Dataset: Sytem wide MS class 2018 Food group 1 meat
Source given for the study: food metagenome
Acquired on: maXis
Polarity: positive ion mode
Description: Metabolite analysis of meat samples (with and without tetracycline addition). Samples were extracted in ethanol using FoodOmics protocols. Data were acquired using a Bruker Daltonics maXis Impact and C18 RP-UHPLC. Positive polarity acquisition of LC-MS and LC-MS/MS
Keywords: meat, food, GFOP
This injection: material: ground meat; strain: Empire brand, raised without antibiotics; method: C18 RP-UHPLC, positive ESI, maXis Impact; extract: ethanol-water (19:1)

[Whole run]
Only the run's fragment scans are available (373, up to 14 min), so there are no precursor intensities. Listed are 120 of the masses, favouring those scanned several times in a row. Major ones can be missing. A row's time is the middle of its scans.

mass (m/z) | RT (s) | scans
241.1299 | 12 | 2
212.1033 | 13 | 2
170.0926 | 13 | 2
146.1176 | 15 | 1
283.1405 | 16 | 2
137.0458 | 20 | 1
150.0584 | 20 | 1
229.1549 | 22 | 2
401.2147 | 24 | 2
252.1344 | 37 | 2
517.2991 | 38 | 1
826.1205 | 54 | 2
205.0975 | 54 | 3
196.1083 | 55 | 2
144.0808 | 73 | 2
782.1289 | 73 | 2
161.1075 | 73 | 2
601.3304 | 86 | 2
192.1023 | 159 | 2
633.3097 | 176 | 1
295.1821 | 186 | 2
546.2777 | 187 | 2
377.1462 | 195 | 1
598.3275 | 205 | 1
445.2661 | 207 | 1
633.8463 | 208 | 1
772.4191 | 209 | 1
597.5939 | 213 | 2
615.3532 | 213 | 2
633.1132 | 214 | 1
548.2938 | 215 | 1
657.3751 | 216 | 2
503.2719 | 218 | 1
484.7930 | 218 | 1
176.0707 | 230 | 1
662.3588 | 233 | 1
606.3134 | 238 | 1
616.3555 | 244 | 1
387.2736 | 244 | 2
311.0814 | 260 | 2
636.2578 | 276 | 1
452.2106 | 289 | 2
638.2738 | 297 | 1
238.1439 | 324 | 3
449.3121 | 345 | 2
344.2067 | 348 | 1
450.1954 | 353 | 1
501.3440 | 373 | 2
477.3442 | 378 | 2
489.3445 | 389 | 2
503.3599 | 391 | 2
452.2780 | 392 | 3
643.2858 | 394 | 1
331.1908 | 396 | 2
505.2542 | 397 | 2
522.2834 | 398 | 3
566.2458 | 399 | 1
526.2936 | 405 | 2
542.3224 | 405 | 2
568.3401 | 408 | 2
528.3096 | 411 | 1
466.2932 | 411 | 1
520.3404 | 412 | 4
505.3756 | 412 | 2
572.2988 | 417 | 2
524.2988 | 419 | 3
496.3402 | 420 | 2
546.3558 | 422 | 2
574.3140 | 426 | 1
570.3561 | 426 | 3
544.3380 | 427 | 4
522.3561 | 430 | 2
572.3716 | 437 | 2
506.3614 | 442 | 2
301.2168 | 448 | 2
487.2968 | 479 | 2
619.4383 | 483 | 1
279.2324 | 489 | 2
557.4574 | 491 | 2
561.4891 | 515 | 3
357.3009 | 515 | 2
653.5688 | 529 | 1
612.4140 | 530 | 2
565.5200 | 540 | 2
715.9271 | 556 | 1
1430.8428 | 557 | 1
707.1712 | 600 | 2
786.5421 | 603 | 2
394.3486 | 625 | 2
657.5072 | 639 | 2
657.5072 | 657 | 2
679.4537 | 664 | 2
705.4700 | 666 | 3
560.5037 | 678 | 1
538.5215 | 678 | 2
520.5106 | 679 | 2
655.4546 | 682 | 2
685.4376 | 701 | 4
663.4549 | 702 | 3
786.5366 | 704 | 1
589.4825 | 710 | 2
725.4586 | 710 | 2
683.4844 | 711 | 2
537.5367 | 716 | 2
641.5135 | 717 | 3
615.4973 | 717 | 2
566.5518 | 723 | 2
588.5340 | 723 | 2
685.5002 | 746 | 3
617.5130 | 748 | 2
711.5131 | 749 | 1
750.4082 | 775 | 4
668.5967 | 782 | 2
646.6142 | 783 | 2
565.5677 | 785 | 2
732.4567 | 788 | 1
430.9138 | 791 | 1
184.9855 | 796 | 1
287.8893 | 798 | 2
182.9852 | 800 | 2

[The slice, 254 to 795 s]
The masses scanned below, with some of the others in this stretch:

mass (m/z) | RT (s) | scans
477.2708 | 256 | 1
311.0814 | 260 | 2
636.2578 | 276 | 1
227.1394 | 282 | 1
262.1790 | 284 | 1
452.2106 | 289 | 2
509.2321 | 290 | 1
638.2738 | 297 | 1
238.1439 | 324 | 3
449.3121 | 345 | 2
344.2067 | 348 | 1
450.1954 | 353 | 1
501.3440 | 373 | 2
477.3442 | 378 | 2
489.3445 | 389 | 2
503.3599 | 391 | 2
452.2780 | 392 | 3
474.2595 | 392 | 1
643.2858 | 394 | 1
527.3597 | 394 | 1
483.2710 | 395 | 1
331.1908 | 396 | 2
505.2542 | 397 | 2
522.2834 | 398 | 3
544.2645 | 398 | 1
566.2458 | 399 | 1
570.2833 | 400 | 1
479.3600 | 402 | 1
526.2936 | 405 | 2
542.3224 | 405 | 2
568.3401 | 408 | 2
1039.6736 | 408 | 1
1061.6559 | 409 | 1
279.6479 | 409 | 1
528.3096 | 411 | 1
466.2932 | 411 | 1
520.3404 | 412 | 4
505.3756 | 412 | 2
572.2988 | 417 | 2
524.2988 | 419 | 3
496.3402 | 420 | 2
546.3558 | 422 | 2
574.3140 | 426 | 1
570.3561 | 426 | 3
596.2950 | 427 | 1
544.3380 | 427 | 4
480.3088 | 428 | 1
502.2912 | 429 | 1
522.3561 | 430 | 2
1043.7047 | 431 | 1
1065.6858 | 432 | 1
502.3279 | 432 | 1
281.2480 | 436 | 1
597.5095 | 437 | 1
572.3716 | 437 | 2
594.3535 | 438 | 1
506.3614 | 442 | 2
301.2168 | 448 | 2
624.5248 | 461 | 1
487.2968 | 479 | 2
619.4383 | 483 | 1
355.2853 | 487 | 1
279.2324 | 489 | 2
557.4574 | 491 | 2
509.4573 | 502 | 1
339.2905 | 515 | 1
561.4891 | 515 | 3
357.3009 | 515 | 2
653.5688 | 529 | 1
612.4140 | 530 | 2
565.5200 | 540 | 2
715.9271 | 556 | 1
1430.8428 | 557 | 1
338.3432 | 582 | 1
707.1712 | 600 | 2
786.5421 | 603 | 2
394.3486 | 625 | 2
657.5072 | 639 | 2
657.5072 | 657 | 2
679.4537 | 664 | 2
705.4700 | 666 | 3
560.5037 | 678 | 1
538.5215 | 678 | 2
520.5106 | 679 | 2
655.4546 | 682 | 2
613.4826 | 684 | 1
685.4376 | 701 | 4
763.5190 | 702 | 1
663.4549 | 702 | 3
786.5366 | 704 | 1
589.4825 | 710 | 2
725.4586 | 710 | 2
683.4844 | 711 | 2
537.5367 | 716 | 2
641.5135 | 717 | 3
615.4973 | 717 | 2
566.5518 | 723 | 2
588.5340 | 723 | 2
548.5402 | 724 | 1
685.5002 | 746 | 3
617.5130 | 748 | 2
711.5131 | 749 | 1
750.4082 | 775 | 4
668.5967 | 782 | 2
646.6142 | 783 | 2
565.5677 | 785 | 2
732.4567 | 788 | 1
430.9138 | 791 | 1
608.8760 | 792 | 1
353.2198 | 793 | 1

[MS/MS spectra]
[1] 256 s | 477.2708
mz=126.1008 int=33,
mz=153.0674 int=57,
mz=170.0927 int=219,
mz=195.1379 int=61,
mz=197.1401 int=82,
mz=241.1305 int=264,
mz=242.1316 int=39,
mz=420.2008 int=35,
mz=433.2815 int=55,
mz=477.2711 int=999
Likely formula C24H36N4O6 ([M+H]+, ion C24H37N4O6+).
Assigned peaks:
  170.0927 C7H12N3O2+
  195.1379 C12H19O2+
  197.1401 C9H17N4O+
  241.1305 C10H17N4O3+
  420.2008 C20H28N4O6+•
  433.2815 C23H37N4O4+ (CO2 lost)
  477.2711 C24H37N4O6+ precursor

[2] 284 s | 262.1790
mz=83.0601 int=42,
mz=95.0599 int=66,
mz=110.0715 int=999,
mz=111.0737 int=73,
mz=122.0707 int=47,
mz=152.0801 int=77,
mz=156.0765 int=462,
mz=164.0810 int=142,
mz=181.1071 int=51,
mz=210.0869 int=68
No annotation.

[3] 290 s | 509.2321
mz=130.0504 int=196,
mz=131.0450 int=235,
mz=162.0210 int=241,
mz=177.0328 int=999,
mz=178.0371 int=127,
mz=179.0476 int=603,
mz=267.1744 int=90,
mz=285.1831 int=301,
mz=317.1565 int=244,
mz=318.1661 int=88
Small ions: 130.0504 C5H8NO3+.

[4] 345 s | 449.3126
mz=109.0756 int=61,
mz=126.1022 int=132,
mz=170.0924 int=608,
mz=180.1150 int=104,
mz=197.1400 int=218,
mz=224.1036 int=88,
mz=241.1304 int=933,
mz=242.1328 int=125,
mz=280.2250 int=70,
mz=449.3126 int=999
Small ions: 170.0924 C7H12N3O2+, 126.1022 C6H12N3+.

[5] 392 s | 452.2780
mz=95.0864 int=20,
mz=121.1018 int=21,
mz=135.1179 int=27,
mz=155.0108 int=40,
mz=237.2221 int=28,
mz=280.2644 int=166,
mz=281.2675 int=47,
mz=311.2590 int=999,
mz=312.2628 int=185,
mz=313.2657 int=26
Fragments are those of a lysophosphatidylethanolamine. Mass fits LPE 16:1, C21H42NO7P, as [M+H]+. The chain is known only by its carbons and double bonds.
Assigned peaks:
  155.0108 C3H8O5P+
  280.2644 C18H34NO+ (C3H9O6P lost)
  311.2590 C19H35O3+ (C2H8NO4P lost)

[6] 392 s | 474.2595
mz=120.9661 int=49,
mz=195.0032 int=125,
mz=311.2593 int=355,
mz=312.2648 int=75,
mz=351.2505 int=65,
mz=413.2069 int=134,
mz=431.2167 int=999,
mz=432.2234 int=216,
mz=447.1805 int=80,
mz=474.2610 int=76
Comes out with scan 5, and together they fit one molecule, C21H42NO7P, as [M+H]+ there and [M+Na]+ here. Tentatively the lipid LPE 16:1 (C21H42NO7P, [M+Na]+).
Assigned peaks:
  195.0032 C3H9NaO6P+
  311.2593 C19H35O3+ (C2H7NNaO4P lost)
  351.2505 C19H36NaO4+ (C2H6NO3P lost)
  413.2069 C19H35NaO6P+ (C2H7NO lost)
  431.2167 C19H37NaO7P+ (C2H5N lost)
  474.2610 C21H42NNaO7P+ precursor

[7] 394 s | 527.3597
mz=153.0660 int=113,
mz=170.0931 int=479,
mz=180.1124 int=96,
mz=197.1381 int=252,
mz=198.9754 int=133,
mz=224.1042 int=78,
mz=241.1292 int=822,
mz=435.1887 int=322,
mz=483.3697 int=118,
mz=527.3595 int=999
Likely formula C30H46N4O4 ([M+H]+, ion C30H47N4O4+).
Possible structures for C30H46N4O4 [M+H]+ (probability):
  CCCCCC=CCC=CCC=CCC=CCCCC(=O)NCCC(=O)NC(Cc1cncn1C)C(=O)O (in silico), p=19%
  something else, p=81%
Assigned peaks:
  153.0660 C7H9N2O2+
  170.0931 C7H12N3O2+
  224.1042 C10H14N3O3+
  241.1292 C10H17N4O3+
  483.3697 C29H47N4O2+ (CO2 lost)
  527.3595 C30H47N4O4+ precursor

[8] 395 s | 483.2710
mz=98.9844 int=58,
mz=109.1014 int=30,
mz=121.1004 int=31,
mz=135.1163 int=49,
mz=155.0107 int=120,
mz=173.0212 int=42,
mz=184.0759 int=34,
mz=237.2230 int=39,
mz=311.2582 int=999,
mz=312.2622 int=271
Tentatively the lipid LPG 16:1 (C22H43O9P, [M+H]+).
Assigned peaks:
  98.9844 H4O4P+
  135.1163 C10H15+
  155.0107 C3H8O5P+
  173.0212 C3H10O6P+
  311.2582 C19H35O3+ (C3H9O6P lost)

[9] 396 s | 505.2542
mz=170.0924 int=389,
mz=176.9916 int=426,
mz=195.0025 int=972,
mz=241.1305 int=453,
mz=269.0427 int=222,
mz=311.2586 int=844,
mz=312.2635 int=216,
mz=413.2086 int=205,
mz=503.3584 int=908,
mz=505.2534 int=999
Comes out with scan 8, and together they fit one molecule, C22H43O9P, as [M+H]+ there and [M+Na]+ here. Tentatively the lipid LPG 16:1 (C22H43O9P, [M+Na]+). Another ion of the same compound would help confirm this.
Assigned peaks:
  195.0025 C3H9NaO6P+
  311.2586 C19H35O3+ (C3H8NaO6P lost)
  505.2534 C22H43NaO9P+ precursor

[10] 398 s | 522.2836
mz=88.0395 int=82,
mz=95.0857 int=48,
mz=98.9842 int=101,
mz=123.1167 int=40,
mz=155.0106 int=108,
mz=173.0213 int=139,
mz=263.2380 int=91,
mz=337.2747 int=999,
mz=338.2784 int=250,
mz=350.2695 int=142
Likely the lipid LPS 18:2 (C24H44NO9P, [M+H]+).
Assigned peaks:
  88.0395 C3H6NO2+
  95.0857 C7H11+
  98.9842 H4O4P+
  155.0106 C3H8O5P+
  173.0213 C3H10O6P+
  263.2380 C18H31O+
  337.2747 C21H37O3+ (C3H8NO6P lost)
  350.2695 C21H36NO3+ (C3H9O6P lost)

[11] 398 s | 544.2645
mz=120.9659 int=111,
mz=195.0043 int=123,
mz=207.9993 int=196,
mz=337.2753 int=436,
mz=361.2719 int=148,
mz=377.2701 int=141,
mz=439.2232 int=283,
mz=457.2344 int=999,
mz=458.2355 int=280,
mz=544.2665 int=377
Comes out with scan 10, and the two masses fit one molecule, C24H44NO9P, as [M+H]+ there and [M+Na]+ here. Tentatively the lipid LPS 18:2 (C24H44NO9P, [M+Na]+).
Assigned peaks:
  207.9993 C3H8NNaO6P+
  337.2753 C21H37O3+
  361.2719 C21H38NaO3+ (C3H6NO6P lost)
  377.2701 C23H37O4+
  439.2232 C21H37NaO6P+ (C3H7NO3 lost)
  544.2665 C24H44NNaO9P+ precursor

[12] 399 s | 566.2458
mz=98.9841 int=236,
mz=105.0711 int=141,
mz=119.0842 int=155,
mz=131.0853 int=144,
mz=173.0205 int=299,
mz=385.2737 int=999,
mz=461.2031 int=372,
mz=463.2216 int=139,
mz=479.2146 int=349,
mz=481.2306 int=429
Comes out with scan 10, and the two masses fit one molecule, C24H44NO9P, as [M+H]+ there and [M+2Na-H]+ here. From this scan alone: Small ions: 131.0853 C10H11+.

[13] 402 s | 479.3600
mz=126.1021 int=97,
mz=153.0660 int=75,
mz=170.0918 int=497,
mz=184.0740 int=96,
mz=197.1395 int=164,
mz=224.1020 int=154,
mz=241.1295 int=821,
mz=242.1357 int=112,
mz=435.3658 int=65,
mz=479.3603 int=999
[M+H]+ of C26H46N4O4; probably CCCCCCCCCCCCCCCC(=O)NCCC(=O)NC(Cc1cncn1C)C(=O)O or a near isomer. Class: Carboxylic acids and derivatives.
Assigned peaks:
  126.1021 C6H12N3+
  153.0660 C7H9N2O2+
  170.0918 C7H12N3O2+
  197.1395 C9H17N4O+
  241.1295 C10H17N4O3+
  479.3603 C26H47N4O4+ precursor

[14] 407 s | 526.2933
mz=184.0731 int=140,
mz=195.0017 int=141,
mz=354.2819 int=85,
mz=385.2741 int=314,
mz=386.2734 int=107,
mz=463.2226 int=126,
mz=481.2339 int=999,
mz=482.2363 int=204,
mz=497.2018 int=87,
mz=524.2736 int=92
Ion formula C27H45NO7P+; adduct and structure open. A better scan would help confirm this.

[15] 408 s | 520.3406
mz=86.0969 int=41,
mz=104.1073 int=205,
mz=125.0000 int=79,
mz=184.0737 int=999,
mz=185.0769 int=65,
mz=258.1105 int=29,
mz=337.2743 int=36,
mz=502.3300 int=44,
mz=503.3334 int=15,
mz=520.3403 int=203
[M+H]+ of LPC 18:2, C26H50NO7P (rule-based lipid annotation). Double-bond position and branching are not determined.
Assigned peaks:
  86.0969 C5H12N+
  104.1073 C5H14NO+
  125.0000 C2H6O4P+
  184.0737 C5H15NO4P+
  502.3300 C26H49NO6P+ (H2O lost)
  520.3403 C26H51NO7P+ precursor

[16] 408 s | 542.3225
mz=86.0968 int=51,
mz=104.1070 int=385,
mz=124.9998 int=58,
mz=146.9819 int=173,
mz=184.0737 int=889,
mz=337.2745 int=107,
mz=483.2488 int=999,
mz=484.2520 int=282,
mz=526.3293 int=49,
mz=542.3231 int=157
Likely the lipid LPC 18:2 (C26H50NO7P, [M+Na]+).
Assigned peaks:
  86.0968 C5H12N+
  104.1070 C5H14NO+
  146.9819 C2H5NaO4P+
  337.2745 C21H37O3+
  483.2488 C23H41NaO7P+ (C3H9N lost)
  542.3231 C26H50NNaO7P+ precursor

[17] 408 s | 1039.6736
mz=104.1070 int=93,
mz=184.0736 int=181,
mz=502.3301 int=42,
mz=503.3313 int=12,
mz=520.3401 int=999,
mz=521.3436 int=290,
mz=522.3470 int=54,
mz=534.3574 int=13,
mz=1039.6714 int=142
Appears at about the same time as scan 15, and together they fit one molecule, C26H50NO7P, as [M+H]+ there and [2M+H]+ here. So this ion is probably C52H101N2O14P2+.

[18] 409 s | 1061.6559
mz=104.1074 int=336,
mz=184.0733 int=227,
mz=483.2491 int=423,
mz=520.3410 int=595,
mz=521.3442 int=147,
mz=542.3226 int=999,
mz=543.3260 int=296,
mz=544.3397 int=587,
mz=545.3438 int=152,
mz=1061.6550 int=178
Comes out with scan 15, and the two masses fit one molecule, C26H50NO7P, as [M+H]+ there and [2M+Na]+ here. The ion is then C52H100N2NaO14P2+.

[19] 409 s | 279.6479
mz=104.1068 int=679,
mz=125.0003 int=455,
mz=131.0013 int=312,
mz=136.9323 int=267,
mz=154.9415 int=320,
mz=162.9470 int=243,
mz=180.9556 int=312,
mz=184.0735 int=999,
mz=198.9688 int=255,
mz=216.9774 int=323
Unassigned.

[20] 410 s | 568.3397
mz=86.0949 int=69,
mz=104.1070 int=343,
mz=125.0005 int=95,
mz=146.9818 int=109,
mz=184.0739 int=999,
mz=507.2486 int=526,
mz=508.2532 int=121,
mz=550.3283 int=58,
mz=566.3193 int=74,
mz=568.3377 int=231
Likely the lipid LPC 22:6 (C30H50NO7P, [M+H]+). A better scan would help confirm this.
Assigned peaks:
  104.1070 C5H14NO+
  125.0005 C2H6O4P+
  184.0739 C5H15NO4P+
  550.3283 C30H49NO6P+ (H2O lost)
  568.3377 C30H51NO7P+ precursor

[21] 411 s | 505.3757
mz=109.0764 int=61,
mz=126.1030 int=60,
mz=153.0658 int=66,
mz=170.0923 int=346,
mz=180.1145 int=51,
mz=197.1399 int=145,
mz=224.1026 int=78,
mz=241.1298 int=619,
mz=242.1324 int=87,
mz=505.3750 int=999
[M+H]+ of C28H48N4O4; a weak lead is CCCCCCCCC=CCCCCCCCC(=O)NCCC(=O)NC(Cc1cncn1C)C(=O)O or something close to it. Class: Carboxylic acids and derivatives.
Assigned peaks:
  109.0764 C6H9N2+
  126.1030 C6H12N3+
  153.0658 C7H9N2O2+
  170.0923 C7H12N3O2+
  197.1399 C9H17N4O+
  224.1026 C10H14N3O3+
  241.1298 C10H17N4O3+
  505.3750 C28H49N4O4+ precursor

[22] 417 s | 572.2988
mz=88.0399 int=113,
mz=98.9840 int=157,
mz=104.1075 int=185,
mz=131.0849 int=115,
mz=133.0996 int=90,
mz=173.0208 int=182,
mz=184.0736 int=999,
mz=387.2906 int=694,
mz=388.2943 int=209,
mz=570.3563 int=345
Tentatively the lipid LPS 22:5 (C28H46NO9P, [M+H]+).
Assigned peaks:
  88.0399 C3H6NO2+
  98.9840 H4O4P+
  104.1075 C5H14NO+
  131.0849 C10H11+
  173.0208 C3H10O6P+
  184.0736 C5H15NO4P+
  387.2906 C25H39O3+ (C3H8NO6P lost)

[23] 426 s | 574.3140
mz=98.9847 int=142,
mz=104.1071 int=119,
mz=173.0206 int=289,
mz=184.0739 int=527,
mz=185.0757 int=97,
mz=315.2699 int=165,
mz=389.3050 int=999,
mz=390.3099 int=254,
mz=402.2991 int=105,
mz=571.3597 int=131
Tentatively the lipid LPS 22:4 (C28H48NO9P, [M+H]+).
Assigned peaks:
  98.9847 H4O4P+
  104.1071 C5H14NO+
  173.0206 C3H10O6P+
  184.0739 C5H15NO4P+
  315.2699 C22H35O+
  389.3050 C25H41O3+ (C3H8NO6P lost)

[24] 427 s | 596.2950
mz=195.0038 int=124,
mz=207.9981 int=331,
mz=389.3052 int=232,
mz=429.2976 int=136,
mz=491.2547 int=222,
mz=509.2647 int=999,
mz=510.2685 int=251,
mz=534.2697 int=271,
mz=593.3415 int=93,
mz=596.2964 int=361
Comes out with scan 23, and the two masses fit one molecule, C28H48NO9P, as [M+H]+ there and [M+Na]+ here. Tentatively the lipid LPS 22:4 (C28H48NO9P, [M+Na]+).
Assigned peaks:
  195.0038 C3H9NaO6P+
  207.9981 C3H8NNaO6P+
  389.3052 C25H41O3+
  509.2647 C25H43NaO7P+ (C3H5NO2 lost)
  596.2964 C28H48NNaO9P+ precursor

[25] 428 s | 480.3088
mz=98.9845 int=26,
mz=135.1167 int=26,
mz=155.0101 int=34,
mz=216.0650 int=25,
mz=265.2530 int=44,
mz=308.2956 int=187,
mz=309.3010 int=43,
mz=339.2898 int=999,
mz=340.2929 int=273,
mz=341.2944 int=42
lysophosphatidylethanolamine; LPE 18:1; C23H46NO7P; [M+H]+.
Assigned peaks:
  265.2530 C18H33O+
  308.2956 C20H38NO+ (C3H9O6P lost)
  339.2898 C21H39O3+ (C2H8NO4P lost)

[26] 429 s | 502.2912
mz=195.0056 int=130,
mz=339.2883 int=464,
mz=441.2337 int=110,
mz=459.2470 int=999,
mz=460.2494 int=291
Comes out with scan 25, and together they fit one molecule, C23H46NO7P, as [M+H]+ there and [M+Na]+ here. The ion is then C23H46NNaO7P+.

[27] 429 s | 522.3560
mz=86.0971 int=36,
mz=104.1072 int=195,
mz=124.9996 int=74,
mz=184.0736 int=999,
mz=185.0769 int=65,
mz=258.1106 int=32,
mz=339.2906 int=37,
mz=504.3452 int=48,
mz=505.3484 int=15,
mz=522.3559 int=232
Lipid: LPC 18:1 (C26H52NO7P, [M+H]+). The chain is known only by its carbons and double bonds.
Assigned peaks:
  104.1072 C5H14NO+
  124.9996 C2H6O4P+
  184.0736 C5H15NO4P+
  504.3452 C26H51NO6P+ (H2O lost)
  522.3559 C26H53NO7P+ precursor

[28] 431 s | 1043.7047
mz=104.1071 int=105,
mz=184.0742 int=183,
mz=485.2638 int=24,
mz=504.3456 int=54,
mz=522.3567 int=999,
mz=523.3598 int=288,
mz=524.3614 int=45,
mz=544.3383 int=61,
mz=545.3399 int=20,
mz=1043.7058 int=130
Appears at about the same time as scan 27, and the two masses fit one molecule, C26H52NO7P, as [M+H]+ there and [2M+H]+ here. The ion is then C52H105N2O14P2+.

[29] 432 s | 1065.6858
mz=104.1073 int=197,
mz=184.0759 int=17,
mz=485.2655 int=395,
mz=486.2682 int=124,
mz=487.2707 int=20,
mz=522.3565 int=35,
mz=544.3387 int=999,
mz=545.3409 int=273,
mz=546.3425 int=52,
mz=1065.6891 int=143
Elutes with scan 27, and the two masses fit one molecule, C26H52NO7P, as [M+H]+ there and [2M+Na]+ here. That would make the ion C52H104N2NaO14P2+.

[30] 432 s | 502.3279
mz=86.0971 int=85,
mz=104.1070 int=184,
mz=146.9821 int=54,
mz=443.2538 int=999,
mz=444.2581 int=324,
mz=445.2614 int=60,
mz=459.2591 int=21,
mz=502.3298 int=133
Likely formula C24H50NO6P ([M+Na]+, ion C24H50NNaO6P+). Class: Glycerophospholipids.
Assigned peaks:
  86.0971 C5H12N+
  104.1070 C5H14NO+
  146.9821 C2H5NaO4P+
  443.2538 C21H41NaO6P+ (C3H9N lost)
  502.3298 C24H50NNaO6P+ precursor

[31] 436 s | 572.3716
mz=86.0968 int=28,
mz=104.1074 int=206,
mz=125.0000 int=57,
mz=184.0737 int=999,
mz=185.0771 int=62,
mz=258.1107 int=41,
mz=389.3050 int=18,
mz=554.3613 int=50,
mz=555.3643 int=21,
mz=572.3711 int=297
Fragments are those of a lysophosphatidylcholine. Mass fits LPC 22:4, C30H54NO7P, as [M+H]+.
Assigned peaks:
  104.1074 C5H14NO+
  125.0000 C2H6O4P+
  184.0737 C5H15NO4P+
  258.1107 C8H21NO6P+
  554.3613 C30H53NO6P+ (H2O lost)
  572.3711 C30H55NO7P+ precursor

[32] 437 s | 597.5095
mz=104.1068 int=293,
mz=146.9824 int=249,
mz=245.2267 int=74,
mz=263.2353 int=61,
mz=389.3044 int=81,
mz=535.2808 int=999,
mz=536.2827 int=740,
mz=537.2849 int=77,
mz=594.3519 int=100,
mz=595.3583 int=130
Best ion formula, uncertain: C36H69O6+. A better scan would help confirm this. Some main peaks are unassigned, so the spectrum may be mixed.

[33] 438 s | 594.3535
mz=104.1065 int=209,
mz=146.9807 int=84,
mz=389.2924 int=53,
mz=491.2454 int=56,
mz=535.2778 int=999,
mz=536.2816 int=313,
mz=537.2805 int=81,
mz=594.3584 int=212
Appears at about the same time as scan 31, and together they fit one molecule, C30H54NO7P, as [M+H]+ there and [M+Na]+ here. The ion is then C30H54NNaO7P+.

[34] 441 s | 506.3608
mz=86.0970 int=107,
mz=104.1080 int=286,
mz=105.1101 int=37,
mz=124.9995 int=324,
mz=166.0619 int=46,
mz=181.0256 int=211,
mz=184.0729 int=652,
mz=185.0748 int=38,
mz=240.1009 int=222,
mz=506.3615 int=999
Tentatively the lipid LPC O-18:2 (C26H52NO6P, [M+H]+).
Assigned peaks:
  86.0970 C5H12N+
  104.1080 C5H14NO+
  124.9995 C2H6O4P+
  181.0256 C5H10O5P+
  184.0729 C5H15NO4P+
  240.1009 C8H19NO5P+
  506.3615 C26H53NO6P+ precursor

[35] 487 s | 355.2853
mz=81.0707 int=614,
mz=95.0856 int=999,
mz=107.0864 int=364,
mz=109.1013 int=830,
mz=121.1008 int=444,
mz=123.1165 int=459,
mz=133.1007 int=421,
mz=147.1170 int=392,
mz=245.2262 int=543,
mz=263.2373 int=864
Likely formula C21H38O4 ([M+H]+, ion C21H39O4+).
Assigned peaks:
  81.0707 C6H9+
  95.0856 C7H11+
  107.0864 C8H11+
  109.1013 C8H13+
  121.1008 C9H13+
  123.1165 C9H15+
  133.1007 C10H13+
  147.1170 C11H15+
  245.2262 C18H29+
  263.2373 C18H31O+ (C3H8O3 lost)

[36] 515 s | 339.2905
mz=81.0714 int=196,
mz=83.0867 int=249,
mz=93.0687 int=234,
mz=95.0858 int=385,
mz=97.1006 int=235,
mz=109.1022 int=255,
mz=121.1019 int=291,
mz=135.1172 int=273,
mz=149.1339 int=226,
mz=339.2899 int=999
Ion formula C21H39O3+; adduct and structure open. A better scan would help confirm this.

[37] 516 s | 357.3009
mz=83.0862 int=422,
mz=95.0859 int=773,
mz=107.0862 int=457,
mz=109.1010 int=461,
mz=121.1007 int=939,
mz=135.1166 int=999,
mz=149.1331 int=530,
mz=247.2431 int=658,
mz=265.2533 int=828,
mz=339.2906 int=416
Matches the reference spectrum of MG 18:1: C21H40O4, ion [M+H]+. Class: monoacylglycerol.
Assigned peaks:
  83.0862 C6H11+
  95.0859 C7H11+
  107.0862 C8H11+
  109.1010 C8H13+
  121.1007 C9H13+
  135.1166 C10H15+
  149.1331 C11H17+
  247.2431 C18H31+
  265.2533 C18H33O+ (C3H8O3 lost)
  339.2906 C21H39O3+ (H2O lost)

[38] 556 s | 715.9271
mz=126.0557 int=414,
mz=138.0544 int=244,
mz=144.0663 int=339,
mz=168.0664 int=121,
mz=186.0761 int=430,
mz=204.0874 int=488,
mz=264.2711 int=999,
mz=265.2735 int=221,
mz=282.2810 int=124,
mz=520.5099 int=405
Small ions: 168.0664 C8H10NO3+, 144.0663 C6H10NO3+, 126.0557 C6H8NO2+.

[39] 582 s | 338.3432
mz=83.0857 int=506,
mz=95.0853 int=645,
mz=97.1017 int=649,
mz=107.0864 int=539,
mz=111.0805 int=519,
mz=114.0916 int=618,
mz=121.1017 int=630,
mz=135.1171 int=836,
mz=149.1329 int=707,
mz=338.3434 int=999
Likely formula C22H43NO ([M+H]+, ion C22H44NO+). Class: Fatty Acyls.
Assigned peaks:
  83.0857 C6H11+
  95.0853 C7H11+
  97.1017 C7H13+
  107.0864 C8H11+
  111.0805 C7H11O+
  114.0916 C6H12NO+
  121.1017 C9H13+
  135.1171 C10H15+
  149.1329 C11H17+
  338.3434 C22H44NO+ precursor

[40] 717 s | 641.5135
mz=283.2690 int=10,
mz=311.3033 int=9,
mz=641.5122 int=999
Best ion formula, uncertain: C39H70NaO5+. A better scan would help confirm this.

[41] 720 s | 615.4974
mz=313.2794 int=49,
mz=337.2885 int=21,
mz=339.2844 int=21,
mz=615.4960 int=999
Best ion formula, uncertain: C39H67O5+. A better scan would help confirm this.

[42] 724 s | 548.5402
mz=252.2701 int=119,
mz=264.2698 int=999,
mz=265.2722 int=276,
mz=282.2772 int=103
Likely the lipid Cer 36:1;O2 (C36H71NO3, [M+H-H2O]+).
Assigned peaks:
  252.2701 C17H34N+
  264.2698 C18H34N+

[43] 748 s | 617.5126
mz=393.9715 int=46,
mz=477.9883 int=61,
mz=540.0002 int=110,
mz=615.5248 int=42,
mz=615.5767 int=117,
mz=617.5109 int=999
Reads as inorganic or metal-containing ion.

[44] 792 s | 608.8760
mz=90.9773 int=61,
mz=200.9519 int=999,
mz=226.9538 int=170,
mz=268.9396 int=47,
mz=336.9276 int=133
Reads as inorganic or metal-containing ion.

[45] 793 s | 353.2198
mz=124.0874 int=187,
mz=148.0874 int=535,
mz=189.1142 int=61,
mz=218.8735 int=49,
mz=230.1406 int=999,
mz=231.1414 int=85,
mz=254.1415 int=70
Small ions: 148.0874 C8H10N3+, 124.0874 C6H10N3+.

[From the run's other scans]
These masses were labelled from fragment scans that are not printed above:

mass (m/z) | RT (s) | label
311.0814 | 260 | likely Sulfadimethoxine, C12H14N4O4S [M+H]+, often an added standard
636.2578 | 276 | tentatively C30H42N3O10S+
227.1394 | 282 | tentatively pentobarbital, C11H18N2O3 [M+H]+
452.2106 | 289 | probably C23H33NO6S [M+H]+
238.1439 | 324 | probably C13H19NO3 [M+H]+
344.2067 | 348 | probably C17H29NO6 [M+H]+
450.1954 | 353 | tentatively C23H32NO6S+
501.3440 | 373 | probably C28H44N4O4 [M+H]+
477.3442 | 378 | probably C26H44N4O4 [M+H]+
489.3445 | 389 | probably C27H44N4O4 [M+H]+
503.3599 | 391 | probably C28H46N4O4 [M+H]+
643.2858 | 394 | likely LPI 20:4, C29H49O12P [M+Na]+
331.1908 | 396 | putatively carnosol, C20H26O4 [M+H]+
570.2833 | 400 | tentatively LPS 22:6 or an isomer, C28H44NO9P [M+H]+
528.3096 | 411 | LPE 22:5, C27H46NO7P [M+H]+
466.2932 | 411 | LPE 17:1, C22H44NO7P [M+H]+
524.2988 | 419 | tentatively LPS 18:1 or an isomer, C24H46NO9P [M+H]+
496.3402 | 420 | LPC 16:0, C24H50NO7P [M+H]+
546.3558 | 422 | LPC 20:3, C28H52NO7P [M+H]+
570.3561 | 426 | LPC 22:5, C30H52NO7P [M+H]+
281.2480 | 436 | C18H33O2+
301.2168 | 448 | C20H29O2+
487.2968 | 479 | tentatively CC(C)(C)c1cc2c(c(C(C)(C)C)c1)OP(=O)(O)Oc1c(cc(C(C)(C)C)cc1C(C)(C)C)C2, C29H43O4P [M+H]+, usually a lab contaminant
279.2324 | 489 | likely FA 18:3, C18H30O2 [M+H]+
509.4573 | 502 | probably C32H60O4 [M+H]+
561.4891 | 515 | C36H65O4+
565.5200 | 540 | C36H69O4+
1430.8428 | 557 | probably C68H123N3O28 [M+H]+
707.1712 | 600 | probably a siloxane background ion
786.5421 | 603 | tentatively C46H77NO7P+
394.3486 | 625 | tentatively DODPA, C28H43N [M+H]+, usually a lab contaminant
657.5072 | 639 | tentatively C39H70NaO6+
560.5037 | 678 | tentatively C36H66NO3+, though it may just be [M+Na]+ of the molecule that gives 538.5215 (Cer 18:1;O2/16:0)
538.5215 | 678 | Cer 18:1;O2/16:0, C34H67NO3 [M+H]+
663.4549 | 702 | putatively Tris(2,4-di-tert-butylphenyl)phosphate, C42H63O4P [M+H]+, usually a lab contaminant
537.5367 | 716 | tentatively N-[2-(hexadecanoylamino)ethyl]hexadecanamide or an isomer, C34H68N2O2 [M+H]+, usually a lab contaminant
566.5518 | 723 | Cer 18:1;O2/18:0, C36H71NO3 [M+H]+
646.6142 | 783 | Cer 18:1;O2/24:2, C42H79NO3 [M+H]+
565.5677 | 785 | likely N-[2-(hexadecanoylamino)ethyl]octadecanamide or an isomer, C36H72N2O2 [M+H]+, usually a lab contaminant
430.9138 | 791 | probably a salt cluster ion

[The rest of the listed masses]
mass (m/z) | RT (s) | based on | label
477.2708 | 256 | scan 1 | probably C24H36N4O6 [M+H]+
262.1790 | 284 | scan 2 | unlabelled
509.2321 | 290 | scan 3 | unlabelled
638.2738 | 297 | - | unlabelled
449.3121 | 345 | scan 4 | unlabelled
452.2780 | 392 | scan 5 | LPE 16:1, C21H42NO7P [M+H]+
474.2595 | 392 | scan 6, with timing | probably [M+Na]+ of the molecule that gives 452.2780 (LPE 16:1)
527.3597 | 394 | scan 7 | probably C30H46N4O4 [M+H]+
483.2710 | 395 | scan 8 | tentatively LPG 16:1, C22H43O9P [M+H]+
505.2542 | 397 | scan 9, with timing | probably [M+Na]+ of the molecule that gives 483.2710 (tentatively LPG 16:1)
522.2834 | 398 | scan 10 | likely LPS 18:2, C24H44NO9P [M+H]+
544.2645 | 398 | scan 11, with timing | probably [M+Na]+ of the molecule that gives 522.2834 (likely LPS 18:2)
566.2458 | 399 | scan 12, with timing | probably [M+2Na-H]+ of the molecule that gives 522.2834 (likely LPS 18:2)
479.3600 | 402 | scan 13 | likely CCCCCCCCCCCCCCCC(=O)NCCC(=O)NC(Cc1cncn1C)C(=O)O or an isomer, C26H46N4O4 [M+H]+
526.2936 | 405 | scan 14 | probably C27H45NO7P+
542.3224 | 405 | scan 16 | likely LPC 18:2, C26H50NO7P [M+Na]+
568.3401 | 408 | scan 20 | likely LPC 22:6, C30H50NO7P [M+H]+
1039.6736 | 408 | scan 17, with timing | probably [2M+H]+ of the molecule that gives 520.3404 (LPC 18:2)
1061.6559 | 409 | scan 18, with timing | probably [2M+Na]+ of the molecule that gives 520.3404 (LPC 18:2)
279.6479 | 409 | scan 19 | unlabelled
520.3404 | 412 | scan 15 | LPC 18:2, C26H50NO7P [M+H]+
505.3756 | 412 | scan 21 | tentatively CCCCCCCCC=CCCCCCCCC(=O)NCCC(=O)NC(Cc1cncn1C)C(=O)O or an isomer, C28H48N4O4 [M+H]+
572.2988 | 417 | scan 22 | tentatively LPS 22:5, C28H46NO9P [M+H]+
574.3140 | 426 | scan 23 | tentatively LPS 22:4, C28H48NO9P [M+H]+
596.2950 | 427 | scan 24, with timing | probably [M+Na]+ of the molecule that gives 574.3140 (tentatively LPS 22:4)
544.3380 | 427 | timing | probably [M+Na]+ of the molecule that gives 522.3561 (LPC 18:1)
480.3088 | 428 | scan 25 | LPE 18:1, C23H46NO7P [M+H]+
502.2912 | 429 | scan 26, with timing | probably [M+Na]+ of the molecule that gives 480.3088 (LPE 18:1)
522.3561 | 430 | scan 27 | LPC 18:1, C26H52NO7P [M+H]+
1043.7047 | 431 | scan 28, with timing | probably [2M+H]+ of the molecule that gives 522.3561 (LPC 18:1)
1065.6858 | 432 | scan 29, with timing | probably [2M+Na]+ of the molecule that gives 522.3561 (LPC 18:1)
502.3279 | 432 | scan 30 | probably C24H50NO6P [M+Na]+
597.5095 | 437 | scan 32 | tentatively C36H69O6+ (the spectrum may be mixed)
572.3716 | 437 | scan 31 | LPC 22:4, C30H54NO7P [M+H]+
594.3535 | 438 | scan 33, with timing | probably [M+Na]+ of the molecule that gives 572.3716 (LPC 22:4)
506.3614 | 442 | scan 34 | tentatively LPC O-18:2, C26H52NO6P [M+H]+
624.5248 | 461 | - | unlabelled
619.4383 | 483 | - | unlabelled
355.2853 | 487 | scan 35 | probably C21H38O4 [M+H]+
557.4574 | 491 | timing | probably [2M+H]+ of the molecule that gives 279.2324 (likely FA 18:3)
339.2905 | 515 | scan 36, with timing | probably [M+H-H2O]+ of the molecule that gives 357.3009 (putatively MG 18:1)
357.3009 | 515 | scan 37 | putatively MG 18:1, C21H40O4 [M+H]+
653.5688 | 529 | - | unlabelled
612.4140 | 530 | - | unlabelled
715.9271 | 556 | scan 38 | unlabelled
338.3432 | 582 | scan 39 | probably C22H43NO [M+H]+
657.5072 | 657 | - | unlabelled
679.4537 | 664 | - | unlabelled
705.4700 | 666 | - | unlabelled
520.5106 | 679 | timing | probably [M+H-H2O]+ of the molecule that gives 538.5215 (Cer 18:1;O2/16:0)
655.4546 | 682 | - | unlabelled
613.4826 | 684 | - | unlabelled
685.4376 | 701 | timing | probably [M+Na]+ of the molecule that gives 663.4549 (putatively Tris(2,4-di-tert-butylphenyl)phosphate), usually a lab contaminant
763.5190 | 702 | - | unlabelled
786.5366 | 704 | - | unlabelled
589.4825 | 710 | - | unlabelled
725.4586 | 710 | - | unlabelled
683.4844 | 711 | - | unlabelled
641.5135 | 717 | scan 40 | tentatively C39H70NaO5+
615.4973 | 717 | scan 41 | tentatively C39H67O5+
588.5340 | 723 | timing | probably [M+Na]+ of the molecule that gives 566.5518 (Cer 18:1;O2/18:0)
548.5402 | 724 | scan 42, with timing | probably [M+H-H2O]+ of the molecule that gives 566.5518 (Cer 18:1;O2/18:0)
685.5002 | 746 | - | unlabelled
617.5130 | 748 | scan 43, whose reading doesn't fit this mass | unlabelled
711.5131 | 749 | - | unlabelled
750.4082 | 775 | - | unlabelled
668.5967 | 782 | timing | probably [M+Na]+ of the molecule that gives 646.6142 (Cer 18:1;O2/24:2)
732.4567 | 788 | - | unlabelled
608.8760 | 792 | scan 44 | probably an inorganic or metal-containing ion
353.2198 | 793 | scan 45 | unlabelled

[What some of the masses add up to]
- At 392 s, 2 masses probably come from one molecule, LPE 16:1 (C21H42NO7P): 452.2780 [M+H]+ and 474.2595 [M+Na]+.
- At 395 s, 2 masses probably come from one molecule, tentatively LPG 16:1 (C22H43O9P): 483.2710 [M+H]+ and 505.2542 [M+Na]+.
- At 398 s, 3 masses probably come from one molecule, likely LPS 18:2 (C24H44NO9P): 522.2834 [M+H]+, 544.2645 [M+Na]+ and 566.2458 [M+2Na-H]+.
- At 412 s, 3 masses probably come from one molecule, LPC 18:2 (C26H50NO7P): 520.3404 [M+H]+, 1039.6736 [2M+H]+ and 1061.6559 [2M+Na]+.
- At 426 s, 2 masses probably come from one molecule, tentatively LPS 22:4 (C28H48NO9P): 574.3140 [M+H]+ and 596.2950 [M+Na]+.
- At 428 s, 2 masses probably come from one molecule, LPE 18:1 (C23H46NO7P): 480.3088 [M+H]+ and 502.2912 [M+Na]+.
- At 430 s, 4 masses probably come from one molecule, LPC 18:1 (C26H52NO7P): 522.3561 [M+H]+, 544.3380 [M+Na]+, 1043.7047 [2M+H]+ and 1065.6858 [2M+Na]+.
- At 437 s, 2 masses probably come from one molecule, LPC 22:4 (C30H54NO7P): 572.3716 [M+H]+ and 594.3535 [M+Na]+.
- At 489 s, 2 masses probably come from one molecule, likely FA 18:3 (C18H30O2): 279.2324 [M+H]+ and 557.4574 [2M+H]+.
- At 515 s, 2 masses probably come from one molecule, putatively MG 18:1 (C21H40O4): 357.3009 [M+H]+ and 339.2905 [M+H-H2O]+.
- At 678 s, 2 masses probably come from one molecule, Cer 18:1;O2/16:0 (C34H67NO3): 538.5215 [M+H]+ and 520.5106 [M+H-H2O]+.
- At 702 s, 2 masses probably come from one molecule, putatively Tris(2,4-di-tert-butylphenyl)phosphate (C42H63O4P), usually a lab contaminant: 663.4549 [M+H]+ and 685.4376 [M+Na]+.
- At 723 s, 3 masses probably come from one molecule, Cer 18:1;O2/18:0 (C36H71NO3): 566.5518 [M+H]+, 588.5340 [M+Na]+ and 548.5402 [M+H-H2O]+.
- At 783 s, 2 masses probably come from one molecule, Cer 18:1;O2/24:2 (C42H79NO3): 646.6142 [M+H]+ and 668.5967 [M+Na]+.